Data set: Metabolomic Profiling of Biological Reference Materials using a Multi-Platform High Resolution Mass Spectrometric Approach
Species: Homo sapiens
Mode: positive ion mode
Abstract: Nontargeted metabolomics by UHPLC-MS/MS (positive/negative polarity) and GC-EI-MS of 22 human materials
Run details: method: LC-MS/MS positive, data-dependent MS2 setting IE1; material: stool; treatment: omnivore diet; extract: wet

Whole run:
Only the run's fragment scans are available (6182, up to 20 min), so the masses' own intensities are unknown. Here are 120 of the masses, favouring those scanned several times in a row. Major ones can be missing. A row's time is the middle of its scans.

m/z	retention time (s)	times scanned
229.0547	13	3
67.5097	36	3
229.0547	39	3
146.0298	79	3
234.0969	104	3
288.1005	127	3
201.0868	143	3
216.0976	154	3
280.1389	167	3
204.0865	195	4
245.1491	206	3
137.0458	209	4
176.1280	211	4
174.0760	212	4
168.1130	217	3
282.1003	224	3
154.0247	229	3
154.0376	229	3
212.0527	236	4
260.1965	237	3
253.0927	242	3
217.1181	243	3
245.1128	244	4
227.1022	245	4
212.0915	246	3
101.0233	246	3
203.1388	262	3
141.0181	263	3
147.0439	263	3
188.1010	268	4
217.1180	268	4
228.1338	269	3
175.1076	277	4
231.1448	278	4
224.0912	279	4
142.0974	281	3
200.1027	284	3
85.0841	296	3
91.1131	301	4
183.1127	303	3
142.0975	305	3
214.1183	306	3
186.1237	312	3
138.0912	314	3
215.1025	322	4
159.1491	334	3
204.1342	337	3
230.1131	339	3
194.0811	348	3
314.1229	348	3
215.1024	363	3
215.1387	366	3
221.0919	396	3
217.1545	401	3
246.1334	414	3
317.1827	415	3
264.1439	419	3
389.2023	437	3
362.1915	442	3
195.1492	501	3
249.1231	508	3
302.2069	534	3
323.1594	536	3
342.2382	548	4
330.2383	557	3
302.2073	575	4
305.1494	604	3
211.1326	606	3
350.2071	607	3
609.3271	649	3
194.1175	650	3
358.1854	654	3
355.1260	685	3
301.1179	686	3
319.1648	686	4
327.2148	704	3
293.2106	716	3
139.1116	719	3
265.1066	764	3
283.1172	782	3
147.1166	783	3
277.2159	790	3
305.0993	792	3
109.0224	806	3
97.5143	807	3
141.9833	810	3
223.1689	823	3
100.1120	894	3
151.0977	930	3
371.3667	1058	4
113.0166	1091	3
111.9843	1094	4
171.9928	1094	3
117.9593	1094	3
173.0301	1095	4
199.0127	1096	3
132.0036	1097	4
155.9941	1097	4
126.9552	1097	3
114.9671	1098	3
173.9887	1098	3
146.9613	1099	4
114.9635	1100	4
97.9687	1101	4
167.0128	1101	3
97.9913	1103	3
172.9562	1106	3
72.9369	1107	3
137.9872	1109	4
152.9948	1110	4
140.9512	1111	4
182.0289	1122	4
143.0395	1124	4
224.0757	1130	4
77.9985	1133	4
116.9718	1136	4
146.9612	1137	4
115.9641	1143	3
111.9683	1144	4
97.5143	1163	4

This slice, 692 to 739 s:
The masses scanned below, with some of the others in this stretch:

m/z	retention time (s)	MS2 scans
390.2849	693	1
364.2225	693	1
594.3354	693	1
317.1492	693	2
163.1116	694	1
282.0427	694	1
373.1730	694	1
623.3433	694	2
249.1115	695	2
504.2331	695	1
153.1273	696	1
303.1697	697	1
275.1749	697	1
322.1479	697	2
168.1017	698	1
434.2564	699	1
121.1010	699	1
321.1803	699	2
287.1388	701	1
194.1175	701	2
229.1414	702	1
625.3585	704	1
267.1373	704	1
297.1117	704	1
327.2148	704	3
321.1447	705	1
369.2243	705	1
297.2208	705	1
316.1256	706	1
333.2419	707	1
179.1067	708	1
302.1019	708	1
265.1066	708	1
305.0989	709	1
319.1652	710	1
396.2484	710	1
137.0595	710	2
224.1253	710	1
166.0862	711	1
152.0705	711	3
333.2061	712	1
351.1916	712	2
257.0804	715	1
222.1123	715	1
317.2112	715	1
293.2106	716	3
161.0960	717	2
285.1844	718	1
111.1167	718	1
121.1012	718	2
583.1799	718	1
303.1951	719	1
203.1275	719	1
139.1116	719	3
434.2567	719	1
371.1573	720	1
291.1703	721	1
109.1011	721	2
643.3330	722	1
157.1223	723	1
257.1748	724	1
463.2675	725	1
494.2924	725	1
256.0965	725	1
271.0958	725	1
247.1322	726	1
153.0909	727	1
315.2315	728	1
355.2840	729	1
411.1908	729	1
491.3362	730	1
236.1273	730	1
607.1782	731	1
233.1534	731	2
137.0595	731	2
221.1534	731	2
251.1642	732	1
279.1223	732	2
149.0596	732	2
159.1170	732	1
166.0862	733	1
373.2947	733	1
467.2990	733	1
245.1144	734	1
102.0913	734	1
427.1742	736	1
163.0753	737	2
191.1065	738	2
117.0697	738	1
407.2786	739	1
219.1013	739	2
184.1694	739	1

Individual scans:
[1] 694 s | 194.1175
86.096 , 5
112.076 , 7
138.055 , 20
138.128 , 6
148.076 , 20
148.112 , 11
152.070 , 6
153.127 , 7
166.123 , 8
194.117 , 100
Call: Ion formula C11H16NO2+; adduct and structure open. Estimated probability 0.98.
Candidates, with the chance of each: 4-methyl-2-(pent-4-ynoylamino)pentanoic acid, C#CCCC(=O)NC(CC(C)C)C(=O)O as [M+H-H2O]+ (0.08); C=C1CC(N2CCCCC2)=C(O)C1=O as [M+H]+ (0.04); other (0.88)
Annotated peaks: m/z 86.096 C5H12N+ (C6H4O2 lost); m/z 112.076 C6H10NO+ (C5H6O lost); m/z 138.055 C7H8NO2+ (C4H8 lost); m/z 138.128 C9H16N+ (C2O2 lost); m/z 148.076 C9H10NO+ (C2H6O lost); m/z 148.112 C10H14N+ (CH2O2 lost); m/z 152.070 C8H10NO2+ (C3H6 lost); m/z 166.123 C10H16NO+ (CO lost); m/z 194.117 C11H16NO2+ (precursor)

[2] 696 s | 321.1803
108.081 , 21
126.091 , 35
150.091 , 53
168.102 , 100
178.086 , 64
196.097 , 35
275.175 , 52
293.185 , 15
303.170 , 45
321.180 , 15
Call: C17H25N2O4+; most likely C17H24N2O4 as [M+H]+. No structure assigned. Estimated probability 0.92.
Annotated peaks: m/z 108.081 C7H10N+; m/z 126.091 C7H12NO+ (C10H13NO3 lost); m/z 150.091 C9H12NO+ (C8H13NO3 lost); m/z 168.102 C9H14NO2+ (C8H11NO2 lost); m/z 178.086 C10H12NO2+ (C7H13NO2 lost); m/z 196.097 C10H14NO3+ (C7H11NO lost); m/z 275.175 C16H23N2O2+ (CH2O2 lost); m/z 293.185 C16H25N2O3+ (CO lost); m/z 303.170 C17H23N2O3+ (H2O lost); m/z 321.180 C17H25N2O4+ (precursor)

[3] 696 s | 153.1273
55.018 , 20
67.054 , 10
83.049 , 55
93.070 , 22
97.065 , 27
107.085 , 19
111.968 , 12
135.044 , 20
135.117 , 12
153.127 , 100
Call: Ion formula C10H17O+; adduct and structure open. Estimated probability 1.00.
Annotated peaks: m/z 55.018 C3H3O+ (C7H14 lost); m/z 67.054 C5H7+ (C5H10O lost); m/z 83.049 C5H7O+ (C5H10 lost); m/z 93.070 C7H9+ (C3H8O lost); m/z 97.065 C6H9O+ (C4H8 lost); m/z 107.085 C8H11+ (C2H6O lost); m/z 135.117 C10H15+ (H2O lost); m/z 153.127 C10H17O+ (precursor)

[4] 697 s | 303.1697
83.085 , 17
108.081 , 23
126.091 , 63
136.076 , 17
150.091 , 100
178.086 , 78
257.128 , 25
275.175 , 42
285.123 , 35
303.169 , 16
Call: Ion formula C17H23N2O3+; adduct and structure open. Estimated probability 0.99.
Annotated peaks: m/z 83.085 C6H11+; m/z 108.081 C7H10N+ (C10H13NO3 lost); m/z 126.091 C7H12NO+ (C10H11NO2 lost); m/z 136.076 C8H10NO+ (C9H13NO2 lost); m/z 150.091 C9H12NO+ (C8H11NO2 lost); m/z 178.086 C10H12NO2+ (C7H11NO lost); m/z 257.128 C15H17N2O2+ (C2H6O lost); m/z 275.175 C16H23N2O2+ (CO lost); m/z 303.169 C17H23N2O3+ (precursor)

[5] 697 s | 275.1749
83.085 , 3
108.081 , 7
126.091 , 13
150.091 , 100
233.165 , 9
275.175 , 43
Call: Ion formula probably C16H23N2O2+. Estimated probability 0.73.
Annotated peaks: m/z 108.081 C7H10N+ (C9H13NO2 lost); m/z 126.091 C7H12NO+ (C9H11NO lost); m/z 150.091 C9H12NO+ (C7H11NO lost); m/z 233.165 C14H21N2O+ (C2H2O lost); m/z 275.175 C16H23N2O2+ (precursor)

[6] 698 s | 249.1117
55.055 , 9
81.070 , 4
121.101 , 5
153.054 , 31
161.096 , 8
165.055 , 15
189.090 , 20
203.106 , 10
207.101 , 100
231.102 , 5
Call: Ion formula C14H17O4+; adduct and structure open. Estimated probability 1.00.
Annotated peaks: m/z 55.055 C4H7+ (C10H10O4 lost); m/z 81.070 C6H9+ (C8H8O4 lost); m/z 121.101 C9H13+ (C5H4O4 lost); m/z 153.054 C8H9O3+ (C6H8O lost); m/z 161.096 C11H13O+ (C3H4O3 lost); m/z 165.055 C9H9O3+ (C5H8O lost); m/z 189.090 C12H13O2+ (C2H4O2 lost); m/z 207.101 C12H15O3+ (C2H2O lost); m/z 231.102 C14H15O3+ (H2O lost)

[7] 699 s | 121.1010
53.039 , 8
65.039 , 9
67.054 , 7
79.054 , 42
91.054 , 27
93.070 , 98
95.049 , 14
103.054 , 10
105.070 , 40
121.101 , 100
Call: Ion formula C9H13+; adduct and structure open. Estimated probability 1.00.
Annotated peaks: m/z 53.039 C4H5+ (C5H8 lost); m/z 65.039 C5H5+ (C4H8 lost); m/z 67.054 C5H7+ (C4H6 lost); m/z 79.054 C6H7+ (C3H6 lost); m/z 91.054 C7H7+ (C2H6 lost); m/z 93.070 C7H9+ (C2H4 lost); m/z 105.070 C8H9+ (CH4 lost); m/z 121.101 C9H13+ (precursor)

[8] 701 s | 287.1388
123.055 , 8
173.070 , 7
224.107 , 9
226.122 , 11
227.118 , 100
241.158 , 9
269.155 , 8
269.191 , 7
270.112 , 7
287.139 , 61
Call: C16H19N2O3+; most likely C16H18N2O3 as [M+H]+. No structure assigned. Estimated probability 0.80.
Annotated peaks: m/z 123.055 C6H7N2O+ (C10H12O2 lost); m/z 173.070 C10H9N2O+ (C6H10O2 lost); m/z 224.107 C15H14NO+ (CH5NO2 lost); m/z 226.122 C15H16NO+ (CH3NO2 lost); m/z 227.118 C14H15N2O+ (C2H4O2 lost); m/z 270.112 C16H16NO3+ (NH3 lost); m/z 287.139 C16H19N2O3+ (precursor)

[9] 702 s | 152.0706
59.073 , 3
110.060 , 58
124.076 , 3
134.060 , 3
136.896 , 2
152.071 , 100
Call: Ion formula C8H10NO2+; adduct and structure open. Estimated probability 1.00.
Annotated peaks: m/z 110.060 C6H8NO+ (C2H2O lost); m/z 124.076 C7H10NO+ (CO lost); m/z 134.060 C8H8NO+ (H2O lost); m/z 152.071 C8H10NO2+ (precursor)

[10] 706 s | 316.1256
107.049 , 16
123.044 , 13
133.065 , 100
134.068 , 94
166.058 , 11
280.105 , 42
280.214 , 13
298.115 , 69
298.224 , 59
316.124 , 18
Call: Neutral losses: H2O to 298.115, 2 H2O to 280.105. By mass alone: 123.044 C7H7O2+, 107.049 C7H7O+.

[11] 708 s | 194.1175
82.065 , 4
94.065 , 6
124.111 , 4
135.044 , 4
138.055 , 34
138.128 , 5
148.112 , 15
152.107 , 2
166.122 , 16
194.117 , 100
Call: C11H16NO2+; most likely C11H15NO2 as [M+H]+. No structure assigned. Estimated probability 0.90.
Annotated peaks: m/z 82.065 C5H8N+ (C6H8O2 lost); m/z 94.065 C6H8N+ (C5H8O2 lost); m/z 124.111 C8H14N+ (C3H2O2 lost); m/z 135.044 C8H7O2+ (C3H9N lost); m/z 138.055 C7H8NO2+ (C4H8 lost); m/z 138.128 C9H16N+ (C2O2 lost); m/z 148.112 C10H14N+ (CH2O2 lost); m/z 152.107 C9H14NO+ (C2H2O lost); m/z 166.122 C10H16NO+ (CO lost); m/z 194.117 C11H16NO2+ (precursor)

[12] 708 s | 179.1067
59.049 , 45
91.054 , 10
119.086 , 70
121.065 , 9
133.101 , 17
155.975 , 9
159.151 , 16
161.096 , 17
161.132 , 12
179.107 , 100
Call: Ion formula C11H15O2+; adduct and structure open. Estimated probability 1.00.
Annotated peaks: m/z 59.049 C3H7O+ (C8H8O lost); m/z 91.054 C7H7+ (C4H8O2 lost); m/z 119.086 C9H11+ (C2H4O2 lost); m/z 121.065 C8H9O+ (C3H6O lost); m/z 133.101 C10H13+ (CH2O2 lost); m/z 161.096 C11H13O+ (H2O lost); m/z 179.107 C11H15O2+ (precursor)

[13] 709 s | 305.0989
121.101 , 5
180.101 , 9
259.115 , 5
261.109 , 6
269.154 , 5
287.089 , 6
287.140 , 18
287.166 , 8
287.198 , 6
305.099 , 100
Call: Neutral losses: H2O to 287.089, CO2 to 261.109. By mass alone: 121.101 C9H13+.

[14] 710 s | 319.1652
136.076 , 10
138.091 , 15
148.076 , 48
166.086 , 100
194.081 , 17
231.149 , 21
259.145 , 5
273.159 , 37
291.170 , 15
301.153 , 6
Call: Ion formula C17H23N2O4+; adduct and structure open. Estimated probability 1.00.
Annotated peaks: m/z 136.076 C8H10NO+ (C9H13NO3 lost); m/z 138.091 C8H12NO+ (C9H11NO3 lost); m/z 148.076 C9H10NO+ (C8H13NO3 lost); m/z 166.086 C9H12NO2+ (C8H11NO2 lost); m/z 194.081 C10H12NO3+ (C7H11NO lost); m/z 231.149 C14H19N2O+ (C3H4O3 lost); m/z 259.145 C15H19N2O2+ (C2H4O2 lost); m/z 273.159 C16H21N2O2+ (CH2O2 lost); m/z 291.170 C16H23N2O3+ (CO lost); m/z 301.153 C17H21N2O3+ (H2O lost)

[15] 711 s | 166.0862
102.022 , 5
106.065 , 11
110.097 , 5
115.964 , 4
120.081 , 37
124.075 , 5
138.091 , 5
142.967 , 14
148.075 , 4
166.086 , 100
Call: Ion formula C9H12NO2+; adduct and structure open. Estimated probability 1.00.
Annotated peaks: m/z 106.065 C7H8N+ (C2H4O2 lost); m/z 110.097 C7H12N+ (C2O2 lost); m/z 120.081 C8H10N+ (CH2O2 lost); m/z 124.075 C7H10NO+ (C2H2O lost); m/z 138.091 C8H12NO+ (CO lost); m/z 148.075 C9H10NO+ (H2O lost); m/z 166.086 C9H12NO2+ (precursor)

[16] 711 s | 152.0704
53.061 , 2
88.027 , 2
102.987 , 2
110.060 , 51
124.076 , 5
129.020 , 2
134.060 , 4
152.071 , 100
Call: Ion formula C8H10NO2+; adduct and structure open. Estimated probability 1.00.
Annotated peaks: m/z 110.060 C6H8NO+ (C2H2O lost); m/z 124.076 C7H10NO+ (CO lost); m/z 134.060 C8H8NO+ (H2O lost); m/z 152.071 C8H10NO2+ (precursor)

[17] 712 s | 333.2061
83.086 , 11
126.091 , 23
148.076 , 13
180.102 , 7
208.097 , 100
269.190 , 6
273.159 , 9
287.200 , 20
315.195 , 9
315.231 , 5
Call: Neutral losses: CH2O2 to 287.200. By mass alone: 126.091 C7H12NO+, 83.086 C6H11+.

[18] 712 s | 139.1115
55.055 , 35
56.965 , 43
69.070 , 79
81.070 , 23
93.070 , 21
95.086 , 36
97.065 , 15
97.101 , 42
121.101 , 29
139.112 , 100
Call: Ion formula C9H15O+; adduct and structure open. Estimated probability 1.00.
Candidates, with the chance of each: Trans,cis-2,6-Nonadienal, CCC=CCCC=CC=O as [M+H]+ (0.10); 4-Hydroxynonenal, CCCCCC(O)C=CC=O as [M+H-H2O]+ (0.05); 2-prop-2-enylcyclohexan-1-one, C=CCC1CCCCC1=O as [M+H]+ (0.03); other (0.82)
Annotated peaks: m/z 55.055 C4H7+ (C5H8O lost); m/z 69.070 C5H9+ (C4H6O lost); m/z 81.070 C6H9+ (C3H6O lost); m/z 93.070 C7H9+ (C2H6O lost); m/z 95.086 C7H11+ (C2H4O lost); m/z 97.065 C6H9O+ (C3H6 lost); m/z 97.101 C7H13+ (C2H2O lost); m/z 121.101 C9H13+ (H2O lost); m/z 139.112 C9H15O+ (precursor)

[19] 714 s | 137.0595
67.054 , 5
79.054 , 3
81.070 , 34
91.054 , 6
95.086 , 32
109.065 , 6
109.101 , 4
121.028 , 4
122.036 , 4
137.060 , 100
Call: Ion formula C8H9O2+; adduct and structure open. Estimated probability 1.00.
Annotated peaks: m/z 67.054 C5H7+ (C3H2O2 lost); m/z 79.054 C6H7+ (C2H2O2 lost); m/z 81.070 C6H9+ (C2O2 lost); m/z 91.054 C7H7+ (CH2O2 lost); m/z 109.065 C7H9O+ (CO lost); m/z 121.028 C7H5O2+ (CH4 lost); m/z 122.036 C7H6O2+•; m/z 137.060 C8H9O2+ (precursor)

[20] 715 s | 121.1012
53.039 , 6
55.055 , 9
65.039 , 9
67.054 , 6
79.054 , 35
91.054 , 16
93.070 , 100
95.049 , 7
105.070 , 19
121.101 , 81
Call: Ion formula C9H13+; adduct and structure open. Estimated probability 1.00.
Annotated peaks: m/z 53.039 C4H5+ (C5H8 lost); m/z 55.055 C4H7+ (C5H6 lost); m/z 65.039 C5H5+ (C4H8 lost); m/z 67.054 C5H7+ (C4H6 lost); m/z 79.054 C6H7+ (C3H6 lost); m/z 91.054 C7H7+ (C2H6 lost); m/z 93.070 C7H9+ (C2H4 lost); m/z 105.070 C8H9+ (CH4 lost); m/z 121.101 C9H13+ (precursor)

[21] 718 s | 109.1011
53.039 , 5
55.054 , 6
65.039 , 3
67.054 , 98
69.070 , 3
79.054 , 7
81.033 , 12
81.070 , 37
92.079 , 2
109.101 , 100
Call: Ion formula C8H13+; adduct and structure open. Estimated probability 1.00.
Annotated peaks: m/z 53.039 C4H5+ (C4H8 lost); m/z 55.054 C4H7+ (C4H6 lost); m/z 67.054 C5H7+ (C3H6 lost); m/z 79.054 C6H7+ (C2H6 lost); m/z 81.070 C6H9+ (C2H4 lost); m/z 109.101 C8H13+ (precursor)

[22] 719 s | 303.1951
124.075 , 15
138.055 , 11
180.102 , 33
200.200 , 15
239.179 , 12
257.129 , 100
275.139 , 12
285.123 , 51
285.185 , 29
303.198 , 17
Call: Ion formula probably C19H27O3+.

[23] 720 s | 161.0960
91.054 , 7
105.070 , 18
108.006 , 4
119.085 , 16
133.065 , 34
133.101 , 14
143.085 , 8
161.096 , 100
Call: Ion formula C11H13O+; adduct and structure open. Estimated probability 1.00.
Annotated peaks: m/z 91.054 C7H7+ (C4H6O lost); m/z 105.070 C8H9+ (C3H4O lost); m/z 119.085 C9H11+ (C2H2O lost); m/z 133.065 C9H9O+ (C2H4 lost); m/z 133.101 C10H13+ (CO lost); m/z 143.085 C11H11+ (H2O lost); m/z 161.096 C11H13O+ (precursor)

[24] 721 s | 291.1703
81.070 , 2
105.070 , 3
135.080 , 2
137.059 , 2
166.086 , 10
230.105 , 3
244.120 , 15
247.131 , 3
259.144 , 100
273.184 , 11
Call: Ion formula probably C16H23N2O3+. Estimated probability 0.51.
Annotated peaks: m/z 166.086 C9H12NO2+ (C7H11NO lost); m/z 244.120 C14H16N2O2+•; m/z 259.144 C15H19N2O2+ (CH4O lost)

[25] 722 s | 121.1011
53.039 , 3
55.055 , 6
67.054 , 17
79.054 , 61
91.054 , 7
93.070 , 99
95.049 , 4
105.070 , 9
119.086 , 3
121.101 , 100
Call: Ion formula C9H13+; adduct and structure open. Estimated probability 1.00.
Annotated peaks: m/z 55.055 C4H7+ (C5H6 lost); m/z 67.054 C5H7+ (C4H6 lost); m/z 79.054 C6H7+ (C3H6 lost); m/z 91.054 C7H7+ (C2H6 lost); m/z 93.070 C7H9+ (C2H4 lost); m/z 105.070 C8H9+ (CH4 lost); m/z 121.101 C9H13+ (precursor)

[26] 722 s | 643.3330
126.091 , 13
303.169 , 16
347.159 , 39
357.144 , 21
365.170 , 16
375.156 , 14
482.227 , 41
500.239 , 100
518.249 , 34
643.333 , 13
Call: Formula candidates: C33H47N4O9+, score 0.30. By mass alone: 126.091 C7H12NO+.

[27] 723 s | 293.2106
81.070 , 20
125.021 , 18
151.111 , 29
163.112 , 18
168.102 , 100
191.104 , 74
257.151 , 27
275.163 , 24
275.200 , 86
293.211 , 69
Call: Ion formula C18H29O3+; adduct and structure open. Estimated probability 0.95.
Annotated peaks: m/z 81.070 C6H9+; m/z 151.111 C10H15O+ (C8H14O2 lost); m/z 163.112 C11H15O+ (C7H14O2 lost); m/z 275.200 C18H27O2+ (H2O lost); m/z 293.211 C18H29O3+ (precursor)

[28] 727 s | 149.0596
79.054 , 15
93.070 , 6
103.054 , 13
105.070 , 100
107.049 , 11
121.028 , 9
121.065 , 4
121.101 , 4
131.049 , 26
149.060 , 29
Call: Ion formula C9H9O2+; adduct and structure open. Estimated probability 1.00.
Annotated peaks: m/z 79.054 C6H7+ (C3H2O2 lost); m/z 93.070 C7H9+ (C2O2 lost); m/z 103.054 C8H7+ (CH2O2 lost); m/z 105.070 C8H9+ (CO2 lost); m/z 107.049 C7H7O+ (C2H2O lost); m/z 121.028 C7H5O2+ (C2H4 lost); m/z 131.049 C9H7O+ (H2O lost); m/z 149.060 C9H9O2+ (precursor)

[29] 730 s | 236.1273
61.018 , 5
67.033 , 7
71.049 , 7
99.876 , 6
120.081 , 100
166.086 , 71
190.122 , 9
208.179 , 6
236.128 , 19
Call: Tentatively Phe-C4:0, CCCC(=O)NC(Cc1ccccc1)C(=O)O (C13H17NO3, [M+H]+). Estimated probability 0.53. Class: Carboxylic acids and derivatives.
Candidates for C13H17NO3 [M+H]+, with the chance of each: Phe-C4:0, CCCC(=O)NC(Cc1ccccc1)C(=O)O (0.53); 2-(2-methylpropanoylamino)-3-phenylpropanoic acid, CC(C)C(=O)NC(Cc1ccccc1)C(=O)O (0.18); other (0.29)
Annotated peaks: m/z 71.049 C4H7O+ (C9H11NO2 lost); m/z 120.081 C8H10N+ (C5H8O3 lost); m/z 166.086 C9H12NO2+ (C4H6O lost); m/z 190.122 C12H16NO+ (CH2O2 lost); m/z 236.128 C13H18NO3+ (precursor)

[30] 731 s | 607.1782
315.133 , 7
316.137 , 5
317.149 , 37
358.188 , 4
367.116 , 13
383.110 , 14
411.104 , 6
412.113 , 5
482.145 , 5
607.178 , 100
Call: Ion formula probably C30H32NaO12+. Another ion of the same compound would help confirm this.

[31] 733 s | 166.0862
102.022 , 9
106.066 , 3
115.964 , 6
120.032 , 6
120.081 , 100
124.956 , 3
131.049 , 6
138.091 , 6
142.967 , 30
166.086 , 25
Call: Ion formula C9H12NO2+; adduct and structure open. Estimated probability 1.00. Class: Carboxylic acids and derivatives. Possibly formed in the source.
Annotated peaks: m/z 120.081 C8H10N+ (CH2O2 lost); m/z 131.049 C9H7O+ (H2O + NH3 lost); m/z 138.091 C8H12NO+ (CO lost); m/z 166.086 C9H12NO2+ (precursor)

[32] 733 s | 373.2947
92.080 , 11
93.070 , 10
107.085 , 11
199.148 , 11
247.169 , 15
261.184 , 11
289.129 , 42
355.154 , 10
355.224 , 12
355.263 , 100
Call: Ion formula probably C21H41O5+. Another ion of the same compound would help confirm this. Much of the strong signal is not assigned to this ion.

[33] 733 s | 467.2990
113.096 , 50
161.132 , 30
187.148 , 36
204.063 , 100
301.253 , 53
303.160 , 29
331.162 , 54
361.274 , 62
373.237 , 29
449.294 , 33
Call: By mass alone: 161.132 C12H17+, 113.096 C7H13O+.

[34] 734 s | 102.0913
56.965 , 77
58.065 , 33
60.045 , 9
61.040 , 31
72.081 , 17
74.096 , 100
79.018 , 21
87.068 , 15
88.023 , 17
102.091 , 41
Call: Ion formula C5H12NO+; adduct and structure open. Estimated probability 0.98.
Annotated peaks: m/z 58.065 C3H8N+ (C2H4O lost); m/z 60.045 C2H6NO+ (C3H6 lost); m/z 72.081 C4H10N+ (CH2O lost); m/z 74.096 C4H12N+ (CO lost); m/z 102.091 C5H12NO+ (precursor)

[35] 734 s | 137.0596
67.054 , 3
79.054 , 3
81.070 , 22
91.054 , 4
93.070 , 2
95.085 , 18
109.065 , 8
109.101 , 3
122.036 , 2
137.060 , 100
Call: Ion formula C8H9O2+; adduct and structure open. Estimated probability 1.00.
Annotated peaks: m/z 67.054 C5H7+ (C3H2O2 lost); m/z 79.054 C6H7+ (C2H2O2 lost); m/z 81.070 C6H9+ (C2O2 lost); m/z 91.054 C7H7+ (CH2O2 lost); m/z 93.070 C7H9+ (CO2 lost); m/z 109.065 C7H9O+ (CO lost); m/z 137.060 C8H9O2+ (precursor)

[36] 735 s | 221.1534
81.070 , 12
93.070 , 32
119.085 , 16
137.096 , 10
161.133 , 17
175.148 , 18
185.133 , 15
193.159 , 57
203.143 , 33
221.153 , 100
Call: Ion formula C14H21O2+; adduct and structure open. Estimated probability 1.00.
Annotated peaks: m/z 81.070 C6H9+ (C8H12O2 lost); m/z 93.070 C7H9+ (C7H12O2 lost); m/z 119.085 C9H11+ (C5H10O2 lost); m/z 137.096 C9H13O+ (C5H8O lost); m/z 161.133 C12H17+ (C2H4O2 lost); m/z 175.148 C13H19+ (CH2O2 lost); m/z 185.133 C14H17+ (2 H2O lost); m/z 193.159 C13H21O+ (CO lost); m/z 203.143 C14H19O+ (H2O lost); m/z 221.153 C14H21O2+ (precursor)

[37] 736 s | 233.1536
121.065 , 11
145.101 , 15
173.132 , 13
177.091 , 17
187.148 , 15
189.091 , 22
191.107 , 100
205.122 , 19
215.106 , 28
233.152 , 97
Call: Ion formula C15H21O2+; adduct and structure open. Estimated probability 1.00.
Annotated peaks: m/z 121.065 C8H9O+ (C7H12O lost); m/z 145.101 C11H13+ (C4H8O2 lost); m/z 173.132 C13H17+ (C2H4O2 lost); m/z 177.091 C11H13O2+ (C4H8 lost); m/z 187.148 C14H19+ (CH2O2 lost); m/z 189.091 C12H13O2+ (C3H8 lost); m/z 191.107 C12H15O2+ (C3H6 lost); m/z 205.122 C13H17O2+ (C2H4 lost); m/z 233.152 C15H21O2+ (precursor)

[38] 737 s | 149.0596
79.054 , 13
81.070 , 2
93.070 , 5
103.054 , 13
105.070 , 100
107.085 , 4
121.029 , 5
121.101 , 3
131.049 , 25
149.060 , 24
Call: Ion formula C9H9O2+; adduct and structure open. Estimated probability 1.00.
Annotated peaks: m/z 79.054 C6H7+ (C3H2O2 lost); m/z 93.070 C7H9+ (C2O2 lost); m/z 103.054 C8H7+ (CH2O2 lost); m/z 105.070 C8H9+ (CO2 lost); m/z 121.029 C7H5O2+ (C2H4 lost); m/z 131.049 C9H7O+ (H2O lost); m/z 149.060 C9H9O2+ (precursor)

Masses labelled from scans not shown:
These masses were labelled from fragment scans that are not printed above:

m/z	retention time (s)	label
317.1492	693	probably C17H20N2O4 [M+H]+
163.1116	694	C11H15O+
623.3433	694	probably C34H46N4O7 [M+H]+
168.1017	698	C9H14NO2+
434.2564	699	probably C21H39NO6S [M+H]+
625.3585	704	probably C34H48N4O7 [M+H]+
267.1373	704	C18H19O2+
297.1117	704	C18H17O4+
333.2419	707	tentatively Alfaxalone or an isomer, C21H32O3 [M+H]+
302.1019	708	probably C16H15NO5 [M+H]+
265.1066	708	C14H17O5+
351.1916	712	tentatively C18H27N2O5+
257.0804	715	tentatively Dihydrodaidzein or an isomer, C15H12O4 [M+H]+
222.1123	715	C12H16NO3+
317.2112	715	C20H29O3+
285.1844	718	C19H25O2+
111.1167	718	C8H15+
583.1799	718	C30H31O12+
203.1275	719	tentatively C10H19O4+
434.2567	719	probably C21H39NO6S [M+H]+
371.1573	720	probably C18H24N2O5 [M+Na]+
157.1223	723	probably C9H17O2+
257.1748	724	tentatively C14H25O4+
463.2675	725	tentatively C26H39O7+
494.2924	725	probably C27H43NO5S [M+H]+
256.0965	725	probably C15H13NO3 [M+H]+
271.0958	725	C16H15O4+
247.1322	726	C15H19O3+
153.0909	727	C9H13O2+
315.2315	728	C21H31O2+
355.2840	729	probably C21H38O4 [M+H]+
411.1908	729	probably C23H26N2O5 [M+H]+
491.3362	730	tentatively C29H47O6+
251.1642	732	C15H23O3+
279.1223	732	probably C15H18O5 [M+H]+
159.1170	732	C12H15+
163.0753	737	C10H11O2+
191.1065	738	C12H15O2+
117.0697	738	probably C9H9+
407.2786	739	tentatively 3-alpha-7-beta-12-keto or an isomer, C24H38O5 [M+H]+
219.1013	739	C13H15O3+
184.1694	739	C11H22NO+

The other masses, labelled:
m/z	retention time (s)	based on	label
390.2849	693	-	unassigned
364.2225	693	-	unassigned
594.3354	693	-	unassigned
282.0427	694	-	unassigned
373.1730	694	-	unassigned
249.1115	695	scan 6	C14H17O4+
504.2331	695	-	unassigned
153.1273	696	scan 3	C10H17O+
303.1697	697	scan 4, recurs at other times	C17H23N2O3+ (perhaps background, or a peak's tail)
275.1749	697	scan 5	tentatively C16H23N2O2+
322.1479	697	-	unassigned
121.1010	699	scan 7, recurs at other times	C9H13+ (perhaps background, or a peak's tail)
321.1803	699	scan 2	probably C17H24N2O4 [M+H]+
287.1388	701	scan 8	probably C16H18N2O3 [M+H]+
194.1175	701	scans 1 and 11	probably C11H15NO2 [M+H]+
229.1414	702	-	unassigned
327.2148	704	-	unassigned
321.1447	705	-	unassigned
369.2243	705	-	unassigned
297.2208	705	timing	probably [M+H-2H2O]+ of the molecule that gives 333.2419 (tentatively Alfaxalone or an isomer)
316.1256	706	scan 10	unassigned
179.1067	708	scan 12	C11H15O2+
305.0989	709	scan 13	unassigned
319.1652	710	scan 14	C17H23N2O4+
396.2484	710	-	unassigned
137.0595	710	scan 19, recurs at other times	C8H9O2+ (perhaps background, or a peak's tail)
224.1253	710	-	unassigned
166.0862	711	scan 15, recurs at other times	C9H12NO2+ (perhaps background, or a peak's tail)
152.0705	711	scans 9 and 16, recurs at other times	C8H10NO2+ (perhaps background, or a peak's tail)
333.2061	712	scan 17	unassigned
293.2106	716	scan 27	C18H29O3+
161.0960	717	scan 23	C11H13O+
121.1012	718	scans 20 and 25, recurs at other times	C9H13+ (perhaps background, or a peak's tail)
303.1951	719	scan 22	tentatively C19H27O3+
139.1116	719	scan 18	C9H15O+
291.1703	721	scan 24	tentatively C16H23N2O3+
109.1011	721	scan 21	C8H13+
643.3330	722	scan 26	unassigned
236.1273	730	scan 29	tentatively Phe-C4:0, C13H17NO3 [M+H]+
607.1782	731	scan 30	tentatively C30H32NaO12+
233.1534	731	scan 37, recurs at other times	C15H21O2+ (perhaps background, or a peak's tail)
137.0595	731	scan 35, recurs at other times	C8H9O2+ (perhaps background, or a peak's tail)
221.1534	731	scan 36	C14H21O2+
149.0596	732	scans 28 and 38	C9H9O2+
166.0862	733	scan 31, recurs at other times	C9H12NO2+ (perhaps background, or a peak's tail)
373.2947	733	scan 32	tentatively C21H41O5+ (the spectrum may be mixed)
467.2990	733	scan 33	unassigned
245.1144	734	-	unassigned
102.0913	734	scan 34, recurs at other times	C5H12NO+ (perhaps background, or a peak's tail)
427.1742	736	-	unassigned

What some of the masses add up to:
- At 707 s, 2 masses probably come from one molecule, tentatively Alfaxalone or an isomer (C21H32O3): 333.2419 [M+H]+ and 297.2208 [M+H-2H2O]+.